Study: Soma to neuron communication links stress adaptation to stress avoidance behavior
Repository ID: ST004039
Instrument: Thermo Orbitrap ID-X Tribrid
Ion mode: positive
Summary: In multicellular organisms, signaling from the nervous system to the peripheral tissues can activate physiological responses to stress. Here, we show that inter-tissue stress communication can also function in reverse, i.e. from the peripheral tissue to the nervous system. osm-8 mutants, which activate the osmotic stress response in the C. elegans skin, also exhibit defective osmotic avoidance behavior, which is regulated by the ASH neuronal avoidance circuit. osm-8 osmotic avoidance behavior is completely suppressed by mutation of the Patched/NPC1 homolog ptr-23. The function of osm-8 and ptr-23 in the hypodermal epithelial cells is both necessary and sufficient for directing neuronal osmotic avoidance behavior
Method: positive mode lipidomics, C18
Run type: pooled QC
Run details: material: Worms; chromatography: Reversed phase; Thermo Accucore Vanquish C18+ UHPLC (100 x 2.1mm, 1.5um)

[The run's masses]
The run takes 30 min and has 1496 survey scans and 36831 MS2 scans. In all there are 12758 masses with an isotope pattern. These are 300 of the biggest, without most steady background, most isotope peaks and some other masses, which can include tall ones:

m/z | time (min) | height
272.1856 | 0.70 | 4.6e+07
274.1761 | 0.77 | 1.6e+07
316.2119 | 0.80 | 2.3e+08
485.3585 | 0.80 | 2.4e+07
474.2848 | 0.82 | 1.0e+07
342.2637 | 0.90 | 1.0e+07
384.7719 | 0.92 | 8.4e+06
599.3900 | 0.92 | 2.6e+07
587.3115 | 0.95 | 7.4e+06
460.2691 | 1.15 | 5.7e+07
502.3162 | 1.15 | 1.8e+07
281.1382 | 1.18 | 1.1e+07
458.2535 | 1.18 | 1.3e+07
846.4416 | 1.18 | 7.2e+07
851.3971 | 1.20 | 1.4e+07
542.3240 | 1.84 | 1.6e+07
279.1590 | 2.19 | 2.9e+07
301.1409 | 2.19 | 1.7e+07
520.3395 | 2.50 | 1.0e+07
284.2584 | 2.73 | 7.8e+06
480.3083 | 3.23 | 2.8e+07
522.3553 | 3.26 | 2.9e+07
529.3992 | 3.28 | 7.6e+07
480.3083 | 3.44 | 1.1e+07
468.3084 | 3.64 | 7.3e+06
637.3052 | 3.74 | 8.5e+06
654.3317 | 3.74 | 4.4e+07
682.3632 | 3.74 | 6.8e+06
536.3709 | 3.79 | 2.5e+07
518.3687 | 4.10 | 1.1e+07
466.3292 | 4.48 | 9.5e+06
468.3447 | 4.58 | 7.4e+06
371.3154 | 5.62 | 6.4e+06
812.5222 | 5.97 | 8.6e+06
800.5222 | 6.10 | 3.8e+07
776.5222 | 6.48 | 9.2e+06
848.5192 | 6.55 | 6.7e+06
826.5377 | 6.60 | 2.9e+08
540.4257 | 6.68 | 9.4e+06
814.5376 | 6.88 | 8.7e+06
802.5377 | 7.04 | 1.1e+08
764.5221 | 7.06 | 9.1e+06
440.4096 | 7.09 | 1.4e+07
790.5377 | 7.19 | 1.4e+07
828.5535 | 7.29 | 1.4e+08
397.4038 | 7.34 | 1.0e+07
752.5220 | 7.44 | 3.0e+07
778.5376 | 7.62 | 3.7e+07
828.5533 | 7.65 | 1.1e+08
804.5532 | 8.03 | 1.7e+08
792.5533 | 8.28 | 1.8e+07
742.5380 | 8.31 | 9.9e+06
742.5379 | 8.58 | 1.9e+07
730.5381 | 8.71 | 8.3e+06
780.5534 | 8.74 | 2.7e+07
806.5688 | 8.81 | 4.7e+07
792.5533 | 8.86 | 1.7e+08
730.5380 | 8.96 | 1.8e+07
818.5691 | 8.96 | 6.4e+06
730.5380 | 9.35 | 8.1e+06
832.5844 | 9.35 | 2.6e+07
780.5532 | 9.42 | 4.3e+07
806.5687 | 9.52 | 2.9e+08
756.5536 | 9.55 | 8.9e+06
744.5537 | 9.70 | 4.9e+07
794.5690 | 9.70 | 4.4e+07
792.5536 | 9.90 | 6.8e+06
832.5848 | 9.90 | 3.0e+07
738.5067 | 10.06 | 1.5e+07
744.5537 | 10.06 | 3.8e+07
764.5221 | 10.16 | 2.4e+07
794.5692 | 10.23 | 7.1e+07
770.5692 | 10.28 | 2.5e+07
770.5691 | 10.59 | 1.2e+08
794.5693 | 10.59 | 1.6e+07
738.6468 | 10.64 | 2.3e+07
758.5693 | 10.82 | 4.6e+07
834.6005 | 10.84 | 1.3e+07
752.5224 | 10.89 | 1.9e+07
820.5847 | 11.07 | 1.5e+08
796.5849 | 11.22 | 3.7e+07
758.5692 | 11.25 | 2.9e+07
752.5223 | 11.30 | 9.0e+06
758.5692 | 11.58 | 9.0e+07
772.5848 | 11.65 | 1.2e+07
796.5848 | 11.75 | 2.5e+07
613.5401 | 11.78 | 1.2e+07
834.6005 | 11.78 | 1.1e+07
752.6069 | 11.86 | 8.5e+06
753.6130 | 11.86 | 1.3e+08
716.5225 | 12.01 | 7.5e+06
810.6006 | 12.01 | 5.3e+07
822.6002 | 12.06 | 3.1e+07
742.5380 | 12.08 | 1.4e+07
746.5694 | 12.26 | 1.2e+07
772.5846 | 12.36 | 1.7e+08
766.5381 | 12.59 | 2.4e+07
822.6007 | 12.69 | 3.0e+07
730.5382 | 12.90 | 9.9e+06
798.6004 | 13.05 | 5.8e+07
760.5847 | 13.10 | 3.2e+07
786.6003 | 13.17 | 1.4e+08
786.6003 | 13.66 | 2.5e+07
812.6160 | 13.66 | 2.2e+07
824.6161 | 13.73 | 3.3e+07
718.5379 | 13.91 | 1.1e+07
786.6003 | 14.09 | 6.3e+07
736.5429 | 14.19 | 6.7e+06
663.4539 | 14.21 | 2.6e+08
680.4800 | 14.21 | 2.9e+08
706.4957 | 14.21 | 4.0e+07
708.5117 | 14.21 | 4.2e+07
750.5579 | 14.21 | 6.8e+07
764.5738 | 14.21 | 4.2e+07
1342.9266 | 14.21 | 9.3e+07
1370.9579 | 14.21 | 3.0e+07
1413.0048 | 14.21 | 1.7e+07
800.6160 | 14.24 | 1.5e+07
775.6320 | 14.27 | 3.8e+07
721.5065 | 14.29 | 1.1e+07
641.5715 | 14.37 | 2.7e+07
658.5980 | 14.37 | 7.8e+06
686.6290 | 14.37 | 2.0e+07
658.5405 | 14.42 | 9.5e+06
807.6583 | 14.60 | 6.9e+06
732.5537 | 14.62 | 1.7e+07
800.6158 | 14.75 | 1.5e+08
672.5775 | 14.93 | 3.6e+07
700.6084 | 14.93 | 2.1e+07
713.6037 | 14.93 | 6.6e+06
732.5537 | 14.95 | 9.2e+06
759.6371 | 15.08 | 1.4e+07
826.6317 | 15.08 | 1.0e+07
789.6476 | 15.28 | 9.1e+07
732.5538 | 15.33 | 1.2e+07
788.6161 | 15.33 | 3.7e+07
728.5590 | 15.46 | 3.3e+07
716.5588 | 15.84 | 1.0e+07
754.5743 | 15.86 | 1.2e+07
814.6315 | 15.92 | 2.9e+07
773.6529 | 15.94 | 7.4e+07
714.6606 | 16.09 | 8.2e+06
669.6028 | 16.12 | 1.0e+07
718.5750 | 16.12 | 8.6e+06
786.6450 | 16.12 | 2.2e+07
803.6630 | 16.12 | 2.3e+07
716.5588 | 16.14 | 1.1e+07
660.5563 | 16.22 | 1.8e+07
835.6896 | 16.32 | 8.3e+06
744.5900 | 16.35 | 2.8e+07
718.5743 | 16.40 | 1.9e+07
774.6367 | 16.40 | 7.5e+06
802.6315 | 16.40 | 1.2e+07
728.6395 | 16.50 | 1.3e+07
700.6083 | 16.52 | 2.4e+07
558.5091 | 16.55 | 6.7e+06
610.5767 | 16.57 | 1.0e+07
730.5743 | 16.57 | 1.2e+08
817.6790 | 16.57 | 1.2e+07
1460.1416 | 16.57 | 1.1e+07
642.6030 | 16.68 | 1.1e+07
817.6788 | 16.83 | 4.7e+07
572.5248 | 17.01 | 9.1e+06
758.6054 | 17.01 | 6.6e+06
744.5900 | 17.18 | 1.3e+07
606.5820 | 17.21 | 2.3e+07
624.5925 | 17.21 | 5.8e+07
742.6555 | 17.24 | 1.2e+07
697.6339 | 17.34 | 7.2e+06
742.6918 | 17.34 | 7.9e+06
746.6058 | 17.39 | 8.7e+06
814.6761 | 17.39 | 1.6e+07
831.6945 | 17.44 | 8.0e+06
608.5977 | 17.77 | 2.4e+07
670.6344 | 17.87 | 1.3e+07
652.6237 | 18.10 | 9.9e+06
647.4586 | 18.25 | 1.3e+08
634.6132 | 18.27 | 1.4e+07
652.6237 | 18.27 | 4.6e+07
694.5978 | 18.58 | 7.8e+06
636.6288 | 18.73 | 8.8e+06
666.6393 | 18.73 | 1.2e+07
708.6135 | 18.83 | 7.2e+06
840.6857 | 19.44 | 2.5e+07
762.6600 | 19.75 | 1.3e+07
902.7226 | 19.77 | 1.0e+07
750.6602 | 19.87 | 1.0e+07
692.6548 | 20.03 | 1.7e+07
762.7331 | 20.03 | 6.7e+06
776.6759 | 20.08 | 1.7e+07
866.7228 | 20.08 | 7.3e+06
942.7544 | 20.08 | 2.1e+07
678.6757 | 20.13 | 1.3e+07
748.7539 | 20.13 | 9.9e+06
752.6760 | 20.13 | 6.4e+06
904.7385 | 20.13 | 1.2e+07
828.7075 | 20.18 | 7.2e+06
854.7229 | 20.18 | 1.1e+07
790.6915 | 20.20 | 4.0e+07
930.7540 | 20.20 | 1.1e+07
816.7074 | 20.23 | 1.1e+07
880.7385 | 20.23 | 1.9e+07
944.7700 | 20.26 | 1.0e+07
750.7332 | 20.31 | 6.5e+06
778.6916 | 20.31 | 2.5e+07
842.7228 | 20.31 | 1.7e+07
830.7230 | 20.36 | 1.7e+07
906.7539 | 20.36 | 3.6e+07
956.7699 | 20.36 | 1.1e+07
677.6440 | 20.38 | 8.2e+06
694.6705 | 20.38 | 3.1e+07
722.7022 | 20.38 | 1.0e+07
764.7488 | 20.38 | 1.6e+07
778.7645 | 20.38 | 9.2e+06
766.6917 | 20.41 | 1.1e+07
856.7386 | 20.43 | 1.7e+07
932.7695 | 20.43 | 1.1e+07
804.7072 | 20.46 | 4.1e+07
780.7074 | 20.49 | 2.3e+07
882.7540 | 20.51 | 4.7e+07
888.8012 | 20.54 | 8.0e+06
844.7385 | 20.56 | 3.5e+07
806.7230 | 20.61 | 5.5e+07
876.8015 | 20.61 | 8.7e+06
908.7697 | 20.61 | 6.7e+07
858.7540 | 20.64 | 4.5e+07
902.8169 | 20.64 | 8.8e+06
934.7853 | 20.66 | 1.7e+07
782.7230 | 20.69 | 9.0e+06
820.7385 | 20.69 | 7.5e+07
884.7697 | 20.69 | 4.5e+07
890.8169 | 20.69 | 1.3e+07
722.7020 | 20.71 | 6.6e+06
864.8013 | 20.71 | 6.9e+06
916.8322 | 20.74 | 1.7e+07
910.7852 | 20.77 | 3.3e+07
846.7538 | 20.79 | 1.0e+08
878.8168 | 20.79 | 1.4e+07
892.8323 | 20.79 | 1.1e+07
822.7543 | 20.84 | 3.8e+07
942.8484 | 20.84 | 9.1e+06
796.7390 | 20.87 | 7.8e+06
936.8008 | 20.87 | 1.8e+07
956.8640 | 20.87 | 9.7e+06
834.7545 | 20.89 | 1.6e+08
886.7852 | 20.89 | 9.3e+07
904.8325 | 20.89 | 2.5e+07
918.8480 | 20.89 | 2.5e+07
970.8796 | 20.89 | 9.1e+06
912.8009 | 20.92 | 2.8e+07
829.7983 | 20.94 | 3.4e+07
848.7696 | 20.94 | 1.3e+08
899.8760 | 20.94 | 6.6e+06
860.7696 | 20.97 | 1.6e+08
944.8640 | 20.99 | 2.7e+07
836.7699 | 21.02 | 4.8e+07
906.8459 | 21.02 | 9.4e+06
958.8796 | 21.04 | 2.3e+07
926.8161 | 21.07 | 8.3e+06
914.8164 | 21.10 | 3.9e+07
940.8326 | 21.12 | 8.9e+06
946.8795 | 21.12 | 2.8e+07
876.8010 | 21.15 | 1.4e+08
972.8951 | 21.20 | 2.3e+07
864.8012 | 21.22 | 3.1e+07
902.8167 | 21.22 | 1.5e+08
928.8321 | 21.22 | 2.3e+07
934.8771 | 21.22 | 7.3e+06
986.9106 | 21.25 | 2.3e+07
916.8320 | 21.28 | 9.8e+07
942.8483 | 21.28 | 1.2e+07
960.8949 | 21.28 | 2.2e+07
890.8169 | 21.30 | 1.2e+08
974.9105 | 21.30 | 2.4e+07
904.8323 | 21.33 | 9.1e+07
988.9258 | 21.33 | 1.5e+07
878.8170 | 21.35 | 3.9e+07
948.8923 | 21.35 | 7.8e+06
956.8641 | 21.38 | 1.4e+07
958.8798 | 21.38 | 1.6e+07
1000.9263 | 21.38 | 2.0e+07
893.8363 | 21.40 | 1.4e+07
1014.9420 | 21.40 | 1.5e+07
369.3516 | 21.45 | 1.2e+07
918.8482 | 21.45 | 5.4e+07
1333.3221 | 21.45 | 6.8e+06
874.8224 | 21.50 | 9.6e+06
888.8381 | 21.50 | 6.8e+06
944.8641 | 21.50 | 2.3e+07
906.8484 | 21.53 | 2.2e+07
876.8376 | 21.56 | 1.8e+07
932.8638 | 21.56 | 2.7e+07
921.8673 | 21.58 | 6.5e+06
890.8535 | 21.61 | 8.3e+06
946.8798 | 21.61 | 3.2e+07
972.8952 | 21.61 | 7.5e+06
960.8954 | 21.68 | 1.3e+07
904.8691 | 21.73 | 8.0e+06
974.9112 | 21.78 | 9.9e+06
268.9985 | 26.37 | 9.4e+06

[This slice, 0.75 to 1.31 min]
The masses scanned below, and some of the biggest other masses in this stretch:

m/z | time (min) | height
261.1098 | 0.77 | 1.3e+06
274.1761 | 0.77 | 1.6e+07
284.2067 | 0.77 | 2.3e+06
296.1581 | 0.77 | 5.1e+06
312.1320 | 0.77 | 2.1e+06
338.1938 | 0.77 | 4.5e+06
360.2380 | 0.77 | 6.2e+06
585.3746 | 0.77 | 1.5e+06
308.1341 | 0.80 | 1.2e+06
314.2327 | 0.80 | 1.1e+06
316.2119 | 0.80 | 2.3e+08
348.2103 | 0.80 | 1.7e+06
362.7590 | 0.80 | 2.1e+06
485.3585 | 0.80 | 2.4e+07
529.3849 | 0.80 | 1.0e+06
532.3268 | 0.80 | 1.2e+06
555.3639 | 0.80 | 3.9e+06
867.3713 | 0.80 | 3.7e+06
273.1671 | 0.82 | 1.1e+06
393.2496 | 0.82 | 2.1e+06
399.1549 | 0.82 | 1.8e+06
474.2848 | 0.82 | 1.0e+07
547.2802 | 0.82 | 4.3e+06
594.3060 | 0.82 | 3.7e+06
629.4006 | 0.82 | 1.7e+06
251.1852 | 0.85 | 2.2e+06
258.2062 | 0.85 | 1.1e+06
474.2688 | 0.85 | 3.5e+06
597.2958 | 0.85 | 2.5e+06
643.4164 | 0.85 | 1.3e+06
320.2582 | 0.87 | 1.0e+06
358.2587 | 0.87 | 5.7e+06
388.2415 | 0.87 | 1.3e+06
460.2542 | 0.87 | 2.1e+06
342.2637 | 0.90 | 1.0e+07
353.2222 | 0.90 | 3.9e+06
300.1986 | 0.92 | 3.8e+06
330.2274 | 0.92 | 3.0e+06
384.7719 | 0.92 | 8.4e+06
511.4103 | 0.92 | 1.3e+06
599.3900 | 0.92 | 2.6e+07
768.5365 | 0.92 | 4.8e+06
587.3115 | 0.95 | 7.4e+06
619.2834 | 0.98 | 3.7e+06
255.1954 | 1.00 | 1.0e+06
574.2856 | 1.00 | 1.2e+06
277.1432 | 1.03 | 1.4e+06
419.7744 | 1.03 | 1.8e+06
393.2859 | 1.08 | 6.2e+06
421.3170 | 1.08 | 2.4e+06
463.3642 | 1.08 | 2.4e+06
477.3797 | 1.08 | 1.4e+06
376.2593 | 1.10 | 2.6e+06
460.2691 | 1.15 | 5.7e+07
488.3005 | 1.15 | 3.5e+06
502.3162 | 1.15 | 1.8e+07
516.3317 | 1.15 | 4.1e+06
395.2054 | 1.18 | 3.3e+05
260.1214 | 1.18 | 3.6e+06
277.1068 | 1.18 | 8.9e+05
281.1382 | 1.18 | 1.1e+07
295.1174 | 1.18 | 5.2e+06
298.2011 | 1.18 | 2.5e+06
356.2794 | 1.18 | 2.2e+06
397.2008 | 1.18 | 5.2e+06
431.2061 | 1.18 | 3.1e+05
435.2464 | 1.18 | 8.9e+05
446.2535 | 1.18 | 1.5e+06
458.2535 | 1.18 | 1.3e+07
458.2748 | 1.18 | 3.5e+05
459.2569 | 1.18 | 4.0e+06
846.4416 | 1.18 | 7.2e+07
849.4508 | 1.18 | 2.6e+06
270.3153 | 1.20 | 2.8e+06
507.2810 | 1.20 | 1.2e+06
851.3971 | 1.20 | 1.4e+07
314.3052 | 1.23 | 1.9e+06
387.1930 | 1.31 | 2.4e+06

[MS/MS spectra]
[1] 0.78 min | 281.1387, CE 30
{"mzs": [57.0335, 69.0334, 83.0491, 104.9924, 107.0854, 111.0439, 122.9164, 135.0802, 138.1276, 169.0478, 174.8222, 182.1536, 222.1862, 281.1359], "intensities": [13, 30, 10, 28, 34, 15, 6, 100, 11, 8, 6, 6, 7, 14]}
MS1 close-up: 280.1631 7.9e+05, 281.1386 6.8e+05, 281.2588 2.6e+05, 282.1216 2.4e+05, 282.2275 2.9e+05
Ion formula C15H21O5+; adduct and structure open.
Candidates for C15H22O6 [M+H-H2O]+, with the chance of each:
Cc1ccc(C2OC(CO)C(O)C(C(O)CO)O2)cc1C, p=27%
Cc1ccc(C2OCC(O)C(C(O)C(O)CO)O2)cc1C, p=9%
Cc1ccc(C2OCC(O)C(C(O)C(O)CO)O2)c(C)c1, p=7%
none of these, p=57%
Annotated peaks:
57.0335: C3H5O+
69.0334: C4H5O+
83.0491: C5H7O+
107.0854: C8H11+
111.0439: C6H7O2+
135.0802: C9H11O+
281.1359: C15H21O5+ (precursor)

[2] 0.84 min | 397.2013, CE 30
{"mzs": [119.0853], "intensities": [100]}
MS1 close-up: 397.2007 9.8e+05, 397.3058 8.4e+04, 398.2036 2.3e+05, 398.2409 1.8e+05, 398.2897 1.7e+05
Ion formula C24H29O5+; adduct and structure open.
Annotated peaks:
119.0853: C9H11+

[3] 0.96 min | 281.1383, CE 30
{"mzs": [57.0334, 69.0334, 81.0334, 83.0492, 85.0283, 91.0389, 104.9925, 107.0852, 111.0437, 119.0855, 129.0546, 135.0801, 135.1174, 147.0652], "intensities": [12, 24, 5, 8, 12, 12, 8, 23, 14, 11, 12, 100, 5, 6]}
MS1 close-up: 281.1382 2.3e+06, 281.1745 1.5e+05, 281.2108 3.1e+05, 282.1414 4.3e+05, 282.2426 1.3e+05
Ion formula C15H21O5+; adduct and structure open.
Candidates for C15H22O6 [M+H-H2O]+, with the chance of each:
Cc1ccc(C2OC(CO)C(O)C(C(O)CO)O2)cc1C, p=27%
Cc1ccc(C2OCC(O)C(C(O)C(O)CO)O2)cc1C, p=9%
Cc1ccc(C2OCC(O)C(C(O)C(O)CO)O2)c(C)c1, p=7%
none of these, p=57%
Annotated peaks:
57.0334: C3H5O+
69.0334: C4H5O+
81.0334: C5H5O+
83.0492: C5H7O+
85.0283: C4H5O2+
91.0389: C3H7O3+
107.0852: C8H11+
111.0437: C6H7O2+
119.0855: C9H11+
129.0546: C6H9O3+
135.0801: C9H11O+
135.1174: C10H15+
147.0652: C6H11O4+

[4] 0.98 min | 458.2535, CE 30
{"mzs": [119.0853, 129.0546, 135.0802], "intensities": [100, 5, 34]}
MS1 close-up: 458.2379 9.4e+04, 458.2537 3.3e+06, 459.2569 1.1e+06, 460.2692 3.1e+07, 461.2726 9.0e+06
Formula only (level 4): ion C26H36NO6+; adduct uncertain.
Annotated peaks:
119.0853: C9H11+
129.0546: C6H9O3+
135.0802: C9H11O+

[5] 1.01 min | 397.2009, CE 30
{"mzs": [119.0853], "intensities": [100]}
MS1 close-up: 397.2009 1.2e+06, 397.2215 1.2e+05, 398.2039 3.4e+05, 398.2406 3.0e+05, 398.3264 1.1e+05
Ion formula C24H29O5+; adduct and structure open.
Annotated peaks:
119.0853: C9H11+

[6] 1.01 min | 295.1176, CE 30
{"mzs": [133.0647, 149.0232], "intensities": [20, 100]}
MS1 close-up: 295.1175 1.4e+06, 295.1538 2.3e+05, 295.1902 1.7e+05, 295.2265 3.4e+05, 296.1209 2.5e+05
Ion formula probably C15H19O6+.
Annotated peaks:
133.0647: C9H9O+
149.0232: C8H5O3+

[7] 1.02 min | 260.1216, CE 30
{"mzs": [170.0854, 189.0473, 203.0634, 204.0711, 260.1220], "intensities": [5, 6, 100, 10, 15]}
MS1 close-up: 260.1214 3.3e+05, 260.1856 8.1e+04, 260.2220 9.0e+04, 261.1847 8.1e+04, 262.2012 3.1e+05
Ion C14H18N3S+; neutral C14H17N3S, RDBE 8; structure open.
Annotated peaks:
189.0473: C10H9N2S+ (C4H9N lost)
203.0634: C11H11N2S+ (C3H7N lost)
260.1220: C14H18N3S+ (precursor)

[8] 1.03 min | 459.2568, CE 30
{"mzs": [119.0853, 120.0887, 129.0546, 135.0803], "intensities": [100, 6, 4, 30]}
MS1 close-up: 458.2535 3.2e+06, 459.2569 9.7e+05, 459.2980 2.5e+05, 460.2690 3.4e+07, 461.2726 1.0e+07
Fragments with one fitting formula: 135.0803 C9H11O+, 119.0853 C9H11+. No formula scored well. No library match.

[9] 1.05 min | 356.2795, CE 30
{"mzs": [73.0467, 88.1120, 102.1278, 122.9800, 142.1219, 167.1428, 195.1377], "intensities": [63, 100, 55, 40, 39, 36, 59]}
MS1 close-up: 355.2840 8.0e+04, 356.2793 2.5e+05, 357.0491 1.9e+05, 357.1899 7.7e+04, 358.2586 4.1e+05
Ion formula probably C20H38NO4+.
Annotated peaks:
88.1120: C5H14N+
102.1278: C6H16N+
142.1219: C8H16NO+
167.1428: C11H19O+
195.1377: C12H19O2+

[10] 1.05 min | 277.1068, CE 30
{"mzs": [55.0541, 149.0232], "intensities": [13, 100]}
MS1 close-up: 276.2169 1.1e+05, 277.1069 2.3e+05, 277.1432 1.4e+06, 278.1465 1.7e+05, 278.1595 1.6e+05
Ion formula C15H17O5+; adduct and structure open. Class: Benzene and substituted derivatives.
Annotated peaks:
55.0541: C4H7+
149.0232: C8H5O3+

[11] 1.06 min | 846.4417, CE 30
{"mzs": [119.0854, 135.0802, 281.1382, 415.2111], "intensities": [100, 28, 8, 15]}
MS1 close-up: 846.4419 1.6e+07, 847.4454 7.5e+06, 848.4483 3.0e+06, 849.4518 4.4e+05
Ion formula probably C48H64NO12+. This ion alone may not settle the call.
Annotated peaks:
119.0854: C9H11+
135.0802: C9H11O+
281.1382: C15H21O5+
415.2111: C24H31O6+

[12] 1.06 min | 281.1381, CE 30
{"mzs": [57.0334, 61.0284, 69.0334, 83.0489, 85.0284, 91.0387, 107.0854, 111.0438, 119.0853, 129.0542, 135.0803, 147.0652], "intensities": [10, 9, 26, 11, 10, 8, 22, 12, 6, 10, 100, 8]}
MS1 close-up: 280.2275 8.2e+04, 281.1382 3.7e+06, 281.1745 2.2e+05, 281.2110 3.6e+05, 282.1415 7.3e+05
Ion formula C15H21O5+; adduct and structure open.
Candidates for C15H22O6 [M+H-H2O]+, with the chance of each:
Cc1ccc(C2OC(CO)C(O)C(C(O)CO)O2)cc1C, p=27%
Cc1ccc(C2OCC(O)C(C(O)C(O)CO)O2)cc1C, p=9%
Cc1ccc(C2OCC(O)C(C(O)C(O)CO)O2)c(C)c1, p=7%
none of these, p=57%
Annotated peaks:
57.0334: C3H5O+
61.0284: C2H5O2+
69.0334: C4H5O+
83.0489: C5H7O+
85.0284: C4H5O2+
91.0387: C3H7O3+
107.0854: C8H11+
111.0438: C6H7O2+
119.0853: C9H11+
129.0542: C6H9O3+
135.0803: C9H11O+
147.0652: C6H11O4+

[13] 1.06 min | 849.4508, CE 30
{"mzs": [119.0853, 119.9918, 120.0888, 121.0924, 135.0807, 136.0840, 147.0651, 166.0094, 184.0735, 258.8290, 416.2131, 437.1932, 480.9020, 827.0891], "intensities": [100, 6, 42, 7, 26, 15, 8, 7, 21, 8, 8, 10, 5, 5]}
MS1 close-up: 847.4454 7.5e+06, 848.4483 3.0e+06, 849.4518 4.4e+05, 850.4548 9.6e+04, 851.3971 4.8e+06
Fragments with one fitting formula: 147.0651 C6H11O4+, 119.0853 C9H11+. No formula scored well. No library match.

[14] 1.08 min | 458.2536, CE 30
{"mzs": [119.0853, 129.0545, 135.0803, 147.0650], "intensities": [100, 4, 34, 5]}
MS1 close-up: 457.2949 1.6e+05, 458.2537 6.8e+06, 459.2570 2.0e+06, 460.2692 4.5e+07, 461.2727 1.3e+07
Formula only (level 4): ion C26H36NO6+; adduct uncertain.
Annotated peaks:
119.0853: C9H11+
129.0545: C6H9O3+
135.0803: C9H11O+
147.0650: C6H11O4+

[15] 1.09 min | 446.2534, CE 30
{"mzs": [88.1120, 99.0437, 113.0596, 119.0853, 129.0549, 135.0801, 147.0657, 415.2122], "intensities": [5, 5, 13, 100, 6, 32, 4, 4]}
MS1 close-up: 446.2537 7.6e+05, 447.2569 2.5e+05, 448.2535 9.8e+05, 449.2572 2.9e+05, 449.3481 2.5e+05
C25H36NO6+; most likely C25H32O6 as [M+NH4]+. No structure assigned.
Candidates for C25H32O6 [M+NH4]+, with the chance of each:
Cc1ccc(C2OC(C(O)CO)C3OC(c4ccc(C)c(C)c4)OC(C)C3O2)cc1C, p=13%
Cc1ccc(C2OC3COC(c4ccc(C(C)C)cc4)OC3C(C(O)CO)O2)cc1C, p=9%
Cc1ccc(C2OCC3OC(c4ccc(C(C)C)cc4)OC(C(O)CO)C3O2)cc1C, p=5%
none of these, p=73%
Annotated peaks:
99.0437: C5H7O2+
113.0596: C6H9O2+
119.0853: C9H11+
129.0549: C6H9O3+
135.0801: C9H11O+
147.0657: C6H11O4+

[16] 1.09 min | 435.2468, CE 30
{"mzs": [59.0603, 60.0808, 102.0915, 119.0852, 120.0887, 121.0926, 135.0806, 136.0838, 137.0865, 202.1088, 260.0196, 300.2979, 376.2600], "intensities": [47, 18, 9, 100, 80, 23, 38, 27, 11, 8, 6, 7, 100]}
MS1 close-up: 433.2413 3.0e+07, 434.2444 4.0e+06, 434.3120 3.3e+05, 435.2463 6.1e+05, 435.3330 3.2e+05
Fragments with one fitting formula: 135.0806 C9H11O+, 119.0852 C9H11+, 102.0915 C5H12NO+, 60.0808 C3H10N+, 59.0603 C2H7N2+. No formula scored well. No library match. The spectrum may be mixed.

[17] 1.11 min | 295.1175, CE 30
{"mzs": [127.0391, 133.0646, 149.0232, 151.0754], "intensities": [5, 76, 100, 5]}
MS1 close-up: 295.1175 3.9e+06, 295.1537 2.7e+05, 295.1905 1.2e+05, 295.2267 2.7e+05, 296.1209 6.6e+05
Ion formula C15H19O6+; adduct and structure open.
Annotated peaks:
127.0391: C6H7O3+
133.0646: C9H9O+
149.0232: C8H5O3+
151.0754: C9H11O2+

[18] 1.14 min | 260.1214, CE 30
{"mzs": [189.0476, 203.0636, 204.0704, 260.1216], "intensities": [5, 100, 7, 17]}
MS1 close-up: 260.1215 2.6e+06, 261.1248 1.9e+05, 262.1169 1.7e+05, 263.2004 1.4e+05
Best formula C14H17N3S as [M+H]+; not identified further.
Annotated peaks:
189.0476: C10H9N2S+ (C4H9N lost)
203.0636: C11H11N2S+ (C3H7N lost)
260.1216: C14H18N3S+ (precursor)

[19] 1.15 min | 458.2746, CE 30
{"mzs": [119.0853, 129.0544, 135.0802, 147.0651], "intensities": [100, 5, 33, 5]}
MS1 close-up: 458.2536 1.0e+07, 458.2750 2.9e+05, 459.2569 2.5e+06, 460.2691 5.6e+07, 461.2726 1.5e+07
Tentative formulas, best first: C23H40NO8+, score 0.88. Top candidate: [M+NH4]+ of C23H36O8. Assuming C23H40NO8+: assigned product ions: 147.0651 C6H11O4+, 135.0802 C9H11O+, 129.0544 C6H9O3+, 119.0853 C9H11+. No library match. The spectrum may be mixed.

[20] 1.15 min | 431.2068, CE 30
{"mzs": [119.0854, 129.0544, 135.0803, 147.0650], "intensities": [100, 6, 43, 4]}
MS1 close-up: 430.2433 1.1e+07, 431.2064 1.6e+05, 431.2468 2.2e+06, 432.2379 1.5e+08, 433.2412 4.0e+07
Fragments with one fitting formula: 135.0803 C9H11O+, 129.0544 C6H9O3+, 119.0854 C9H11+. No formula scored well. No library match. The spectrum may be mixed.

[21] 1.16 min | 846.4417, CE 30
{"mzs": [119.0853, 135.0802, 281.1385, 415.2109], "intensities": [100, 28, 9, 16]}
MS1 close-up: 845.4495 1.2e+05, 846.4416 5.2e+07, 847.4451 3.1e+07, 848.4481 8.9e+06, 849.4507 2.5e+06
Ion formula probably C48H64NO12+. This ion alone may not settle the call.
Annotated peaks:
119.0853: C9H11+
135.0802: C9H11O+
281.1385: C15H21O5+
415.2109: C24H31O6+

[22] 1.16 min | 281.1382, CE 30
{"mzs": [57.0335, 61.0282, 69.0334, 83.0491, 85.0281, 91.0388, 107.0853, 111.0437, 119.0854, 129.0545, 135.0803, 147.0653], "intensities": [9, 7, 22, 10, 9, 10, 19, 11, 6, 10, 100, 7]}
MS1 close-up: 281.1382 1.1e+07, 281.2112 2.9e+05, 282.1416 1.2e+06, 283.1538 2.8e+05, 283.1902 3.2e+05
Ion formula C15H21O5+; adduct and structure open.
Candidates for C15H22O6 [M+H-H2O]+, with the chance of each:
Cc1ccc(C2OC(CO)C(O)C(C(O)CO)O2)cc1C, p=27%
Cc1ccc(C2OCC(O)C(C(O)C(O)CO)O2)cc1C, p=9%
Cc1ccc(C2OCC(O)C(C(O)C(O)CO)O2)c(C)c1, p=7%
none of these, p=57%
Annotated peaks:
57.0335: C3H5O+
61.0282: C2H5O2+
69.0334: C4H5O+
83.0491: C5H7O+
85.0281: C4H5O2+
91.0388: C3H7O3+
107.0853: C8H11+
111.0437: C6H7O2+
119.0854: C9H11+
129.0545: C6H9O3+
135.0803: C9H11O+
147.0653: C6H11O4+

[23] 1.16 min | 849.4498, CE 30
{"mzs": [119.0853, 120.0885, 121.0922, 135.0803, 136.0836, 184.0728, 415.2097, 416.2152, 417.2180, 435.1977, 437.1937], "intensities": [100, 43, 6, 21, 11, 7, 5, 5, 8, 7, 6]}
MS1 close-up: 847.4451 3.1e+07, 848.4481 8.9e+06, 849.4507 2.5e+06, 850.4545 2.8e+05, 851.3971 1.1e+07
Fragments with one fitting formula: 135.0803 C9H11O+, 119.0853 C9H11+. No formula scored well. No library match.

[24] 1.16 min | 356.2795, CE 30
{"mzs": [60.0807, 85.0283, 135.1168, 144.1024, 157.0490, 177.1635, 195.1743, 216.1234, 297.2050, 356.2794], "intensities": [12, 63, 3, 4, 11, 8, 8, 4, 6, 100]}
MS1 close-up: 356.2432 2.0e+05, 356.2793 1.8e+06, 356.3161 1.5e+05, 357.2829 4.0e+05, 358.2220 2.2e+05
Lipid: CAR 13:1 (C20H37NO4, [M+H]+). Double-bond position and branching are not determined.
Annotated peaks:
60.0807: C3H10N+
85.0283: C4H5O2+
135.1168: C10H15+
144.1024: C7H14NO2+
157.0490: C7H9O4+
177.1635: C13H21+
195.1743: C13H23O+
216.1234: C10H18NO4+
297.2050: C17H29O4+ (C3H9N lost)
356.2794: C20H38NO4+ (precursor)

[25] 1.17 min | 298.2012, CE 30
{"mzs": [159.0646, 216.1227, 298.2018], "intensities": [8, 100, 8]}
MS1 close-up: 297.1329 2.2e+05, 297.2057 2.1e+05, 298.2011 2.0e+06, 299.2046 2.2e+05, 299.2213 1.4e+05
Ion formula C16H28NO4+; adduct and structure open.
Annotated peaks:
159.0646: C7H11O4+
216.1227: C10H18NO4+ (C6H10 lost)
298.2018: C16H28NO4+ (precursor)

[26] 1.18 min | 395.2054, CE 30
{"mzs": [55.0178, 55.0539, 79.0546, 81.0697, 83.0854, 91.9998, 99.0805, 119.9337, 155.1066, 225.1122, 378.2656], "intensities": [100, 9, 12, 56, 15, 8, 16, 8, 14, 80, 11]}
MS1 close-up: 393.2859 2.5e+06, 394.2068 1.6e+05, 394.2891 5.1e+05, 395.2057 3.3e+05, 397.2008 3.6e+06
Ion formula probably C21H31O7+.
Annotated peaks:
55.0178: C3H3O+
55.0539: C4H7+
79.0546: C6H7+
81.0697: C6H9+
83.0854: C6H11+
99.0805: C6H11O+
155.1066: C9H15O2+
225.1122: C12H17O4+

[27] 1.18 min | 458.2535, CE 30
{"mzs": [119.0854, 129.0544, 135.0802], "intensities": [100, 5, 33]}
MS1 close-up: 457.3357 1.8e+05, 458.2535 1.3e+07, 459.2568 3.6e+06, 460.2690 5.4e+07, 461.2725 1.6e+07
Precursor ion composition C26H36NO6+; no structure assigned.
Annotated peaks:
119.0854: C9H11+
129.0544: C6H9O3+
135.0802: C9H11O+

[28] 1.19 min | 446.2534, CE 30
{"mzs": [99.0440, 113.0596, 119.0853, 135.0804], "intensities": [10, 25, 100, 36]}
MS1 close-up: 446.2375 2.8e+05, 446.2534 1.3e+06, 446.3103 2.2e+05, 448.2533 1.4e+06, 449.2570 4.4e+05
C25H36NO6+; most likely C25H32O6 as [M+NH4]+. No structure assigned.
Candidates for C25H32O6 [M+NH4]+, with the chance of each:
Cc1ccc(C2OC(C(O)CO)C3OC(c4ccc(C)c(C)c4)OC(C)C3O2)cc1C, p=13%
Cc1ccc(C2OC3COC(c4ccc(C(C)C)cc4)OC3C(C(O)CO)O2)cc1C, p=9%
Cc1ccc(C2OCC3OC(c4ccc(C(C)C)cc4)OC(C(O)CO)C3O2)cc1C, p=5%
none of these, p=73%
Annotated peaks:
99.0440: C5H7O2+
113.0596: C6H9O2+
119.0853: C9H11+
135.0804: C9H11O+

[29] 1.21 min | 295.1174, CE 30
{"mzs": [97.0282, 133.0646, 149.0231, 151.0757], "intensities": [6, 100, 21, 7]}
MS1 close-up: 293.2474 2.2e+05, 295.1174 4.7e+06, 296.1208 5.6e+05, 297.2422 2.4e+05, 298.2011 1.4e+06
Ion formula C15H19O6+; adduct and structure open.
Annotated peaks:
97.0282: C5H5O2+
133.0646: C9H9O+
149.0231: C8H5O3+
151.0757: C9H11O2+

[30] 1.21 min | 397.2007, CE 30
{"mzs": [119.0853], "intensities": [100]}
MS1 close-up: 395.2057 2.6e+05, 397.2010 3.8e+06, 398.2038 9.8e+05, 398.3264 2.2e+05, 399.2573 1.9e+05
Ion formula C24H29O5+; adduct and structure open.
Candidates for C24H30O6 [M+H-H2O]+, with the chance of each:
Dimethyldibenzylidene sorbitol, Cc1ccc(C2OC3COC(c4ccc(C)c(C)c4)OC3C(C(O)CO)O2)cc1C, p=21%
Cc1ccc(C)c(C2OC3COC(c4cc(C)ccc4C)OC3C(C(O)CO)O2)c1, p=7%
none of these, p=72%
Annotated peaks:
119.0853: C9H11+

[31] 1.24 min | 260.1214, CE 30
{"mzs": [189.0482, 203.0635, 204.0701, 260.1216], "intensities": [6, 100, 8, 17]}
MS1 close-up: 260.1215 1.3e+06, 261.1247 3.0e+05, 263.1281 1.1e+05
Formula only (level 4): ion C14H18N3S+; adduct uncertain.
Annotated peaks:
189.0482: C10H9N2S+ (C4H9N lost)
203.0635: C11H11N2S+ (C3H7N lost)
260.1216: C14H18N3S+ (precursor)

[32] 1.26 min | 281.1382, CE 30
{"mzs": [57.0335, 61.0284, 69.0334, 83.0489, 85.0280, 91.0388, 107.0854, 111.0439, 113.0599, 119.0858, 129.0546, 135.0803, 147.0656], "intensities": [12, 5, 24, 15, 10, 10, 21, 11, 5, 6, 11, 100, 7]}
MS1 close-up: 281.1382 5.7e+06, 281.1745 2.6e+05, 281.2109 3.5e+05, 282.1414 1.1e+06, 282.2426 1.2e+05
Ion formula C15H21O5+; adduct and structure open.
Candidates for C15H22O6 [M+H-H2O]+, with the chance of each:
Cc1ccc(C2OC(CO)C(O)C(C(O)CO)O2)cc1C, p=27%
Cc1ccc(C2OCC(O)C(C(O)C(O)CO)O2)cc1C, p=9%
Cc1ccc(C2OCC(O)C(C(O)C(O)CO)O2)c(C)c1, p=7%
none of these, p=57%
Annotated peaks:
57.0335: C3H5O+
61.0284: C2H5O2+
69.0334: C4H5O+
83.0489: C5H7O+
85.0280: C4H5O2+
91.0388: C3H7O3+
107.0854: C8H11+
111.0439: C6H7O2+
113.0599: C6H9O2+
119.0858: C9H11+
129.0546: C6H9O3+
135.0803: C9H11O+
147.0656: C6H11O4+

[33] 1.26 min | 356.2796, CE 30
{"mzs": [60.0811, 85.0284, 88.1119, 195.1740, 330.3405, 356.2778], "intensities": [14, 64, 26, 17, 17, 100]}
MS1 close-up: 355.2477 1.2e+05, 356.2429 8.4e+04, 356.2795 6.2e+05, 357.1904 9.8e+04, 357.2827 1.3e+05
Ion formula C20H38NO4+; adduct and structure open. Class: Fatty Acyls.
Annotated peaks:
60.0811: C3H10N+
85.0284: C4H5O2+
88.1119: C5H14N+
195.1740: C13H23O+
356.2778: C20H38NO4+ (precursor)

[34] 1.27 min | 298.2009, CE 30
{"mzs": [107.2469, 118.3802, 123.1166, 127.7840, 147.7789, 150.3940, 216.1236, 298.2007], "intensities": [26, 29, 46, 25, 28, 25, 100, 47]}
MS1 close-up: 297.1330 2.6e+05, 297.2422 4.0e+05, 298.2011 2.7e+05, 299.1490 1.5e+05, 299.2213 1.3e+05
Ion formula probably C16H28NO4+. This ion alone may not settle the call.
Annotated peaks:
123.1166: C9H15+
216.1236: C10H18NO4+ (C6H10 lost)
298.2007: C16H28NO4+ (precursor)

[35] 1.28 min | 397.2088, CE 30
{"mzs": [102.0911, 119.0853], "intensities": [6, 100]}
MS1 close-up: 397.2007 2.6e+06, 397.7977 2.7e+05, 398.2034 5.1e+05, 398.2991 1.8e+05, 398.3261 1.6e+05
Fragments with one fitting formula: 119.0853 C9H11+, 102.0911 C5H12NO+. No formula scored well. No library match.

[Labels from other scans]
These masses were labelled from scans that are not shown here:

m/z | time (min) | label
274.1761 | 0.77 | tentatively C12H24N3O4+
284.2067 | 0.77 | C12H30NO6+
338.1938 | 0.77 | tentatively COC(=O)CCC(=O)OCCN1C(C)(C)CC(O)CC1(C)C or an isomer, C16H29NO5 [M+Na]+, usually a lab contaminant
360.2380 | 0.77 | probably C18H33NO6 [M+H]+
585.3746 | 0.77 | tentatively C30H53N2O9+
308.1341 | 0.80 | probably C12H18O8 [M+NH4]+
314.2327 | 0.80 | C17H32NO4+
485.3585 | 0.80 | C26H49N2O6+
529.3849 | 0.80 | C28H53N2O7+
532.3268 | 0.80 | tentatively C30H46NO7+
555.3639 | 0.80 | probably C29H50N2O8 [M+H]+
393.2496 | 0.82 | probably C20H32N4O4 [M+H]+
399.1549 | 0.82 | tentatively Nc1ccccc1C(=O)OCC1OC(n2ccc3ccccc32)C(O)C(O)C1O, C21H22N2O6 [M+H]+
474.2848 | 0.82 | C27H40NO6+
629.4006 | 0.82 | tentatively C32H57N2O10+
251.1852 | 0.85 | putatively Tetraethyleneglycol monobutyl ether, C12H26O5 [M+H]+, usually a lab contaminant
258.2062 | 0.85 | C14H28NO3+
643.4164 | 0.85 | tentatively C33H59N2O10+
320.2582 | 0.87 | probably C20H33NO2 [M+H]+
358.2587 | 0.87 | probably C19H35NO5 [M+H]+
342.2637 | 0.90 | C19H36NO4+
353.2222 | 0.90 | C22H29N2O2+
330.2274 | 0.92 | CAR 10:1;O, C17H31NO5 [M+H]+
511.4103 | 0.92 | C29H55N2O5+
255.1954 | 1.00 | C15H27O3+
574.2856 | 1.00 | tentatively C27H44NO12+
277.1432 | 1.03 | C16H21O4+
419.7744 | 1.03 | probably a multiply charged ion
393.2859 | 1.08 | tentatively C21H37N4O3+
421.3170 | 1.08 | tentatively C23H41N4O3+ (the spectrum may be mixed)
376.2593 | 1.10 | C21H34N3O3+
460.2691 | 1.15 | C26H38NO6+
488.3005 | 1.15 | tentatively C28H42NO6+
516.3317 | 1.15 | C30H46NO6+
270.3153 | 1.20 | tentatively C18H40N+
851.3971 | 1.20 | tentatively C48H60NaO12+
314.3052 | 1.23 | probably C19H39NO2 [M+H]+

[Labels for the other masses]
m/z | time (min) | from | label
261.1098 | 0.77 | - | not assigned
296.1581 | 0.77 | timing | probably [M+Na]+ of the molecule that gives 274.1761 (tentatively C12H23N3O4)
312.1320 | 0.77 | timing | probably [M+K]+ of the molecule that gives 274.1761 (tentatively C12H23N3O4)
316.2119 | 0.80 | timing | probably [M+H]+ of the molecule that gives 338.1938 (tentatively COC(=O)CCC(=O)OCCN1C(C)(C)CC(O)CC1(C)C or an isomer), usually a lab contaminant
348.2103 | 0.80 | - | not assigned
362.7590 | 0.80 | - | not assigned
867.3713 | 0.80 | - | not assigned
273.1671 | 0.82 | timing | probably [M+Na]+ of the molecule that gives 251.1852 (putatively Tetraethyleneglycol monobutyl ether), usually a lab contaminant
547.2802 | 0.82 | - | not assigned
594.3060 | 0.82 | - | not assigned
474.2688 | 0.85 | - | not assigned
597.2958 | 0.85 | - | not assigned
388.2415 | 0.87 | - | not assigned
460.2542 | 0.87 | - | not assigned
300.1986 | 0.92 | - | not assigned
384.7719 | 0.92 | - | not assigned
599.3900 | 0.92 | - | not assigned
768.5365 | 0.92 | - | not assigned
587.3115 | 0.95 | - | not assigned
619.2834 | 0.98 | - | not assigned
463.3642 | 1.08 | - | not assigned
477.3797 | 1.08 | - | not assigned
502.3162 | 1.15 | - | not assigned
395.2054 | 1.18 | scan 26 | tentatively C21H31O7+
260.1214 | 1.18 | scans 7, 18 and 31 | probably C14H17N3S [M+H]+
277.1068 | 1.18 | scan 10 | C15H17O5+
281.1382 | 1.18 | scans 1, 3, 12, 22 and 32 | C15H21O5+
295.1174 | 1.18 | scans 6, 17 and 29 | tentatively C15H19O6+
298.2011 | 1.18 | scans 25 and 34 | C16H28NO4+
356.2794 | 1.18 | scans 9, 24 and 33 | CAR 13:1, C20H37NO4 [M+H]+
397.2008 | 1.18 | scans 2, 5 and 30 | C24H29O5+
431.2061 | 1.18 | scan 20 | not assigned
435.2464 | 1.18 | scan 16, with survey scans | probably an isotope peak of 432.2378
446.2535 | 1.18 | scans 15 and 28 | probably C25H32O6 [M+NH4]+
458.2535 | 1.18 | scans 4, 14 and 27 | C26H36NO6+
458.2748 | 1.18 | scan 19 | not assigned
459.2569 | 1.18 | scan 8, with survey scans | probably an isotope peak of 458.2535
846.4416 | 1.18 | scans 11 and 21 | tentatively C48H64NO12+
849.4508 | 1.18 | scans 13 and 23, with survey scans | probably an isotope peak of 846.4416
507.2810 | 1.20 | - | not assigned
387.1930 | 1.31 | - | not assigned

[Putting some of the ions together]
- At 0.77 min, 2 masses probably come from one molecule, tentatively COC(=O)CCC(=O)OCCN1C(C)(C)CC(O)CC1(C)C or an isomer (C16H29NO5), usually a lab contaminant: 338.1938 [M+Na]+ and 316.2119 [M+H]+.
- At 0.77 min, 3 masses probably come from one molecule, C12H23N3O4: 274.1761 [M+H]+, 296.1581 [M+Na]+ and 312.1320 [M+K]+.
- At 0.85 min, 2 masses probably come from one molecule, putatively Tetraethyleneglycol monobutyl ether (C12H26O5), usually a lab contaminant: 251.1852 [M+H]+ and 273.1671 [M+Na]+.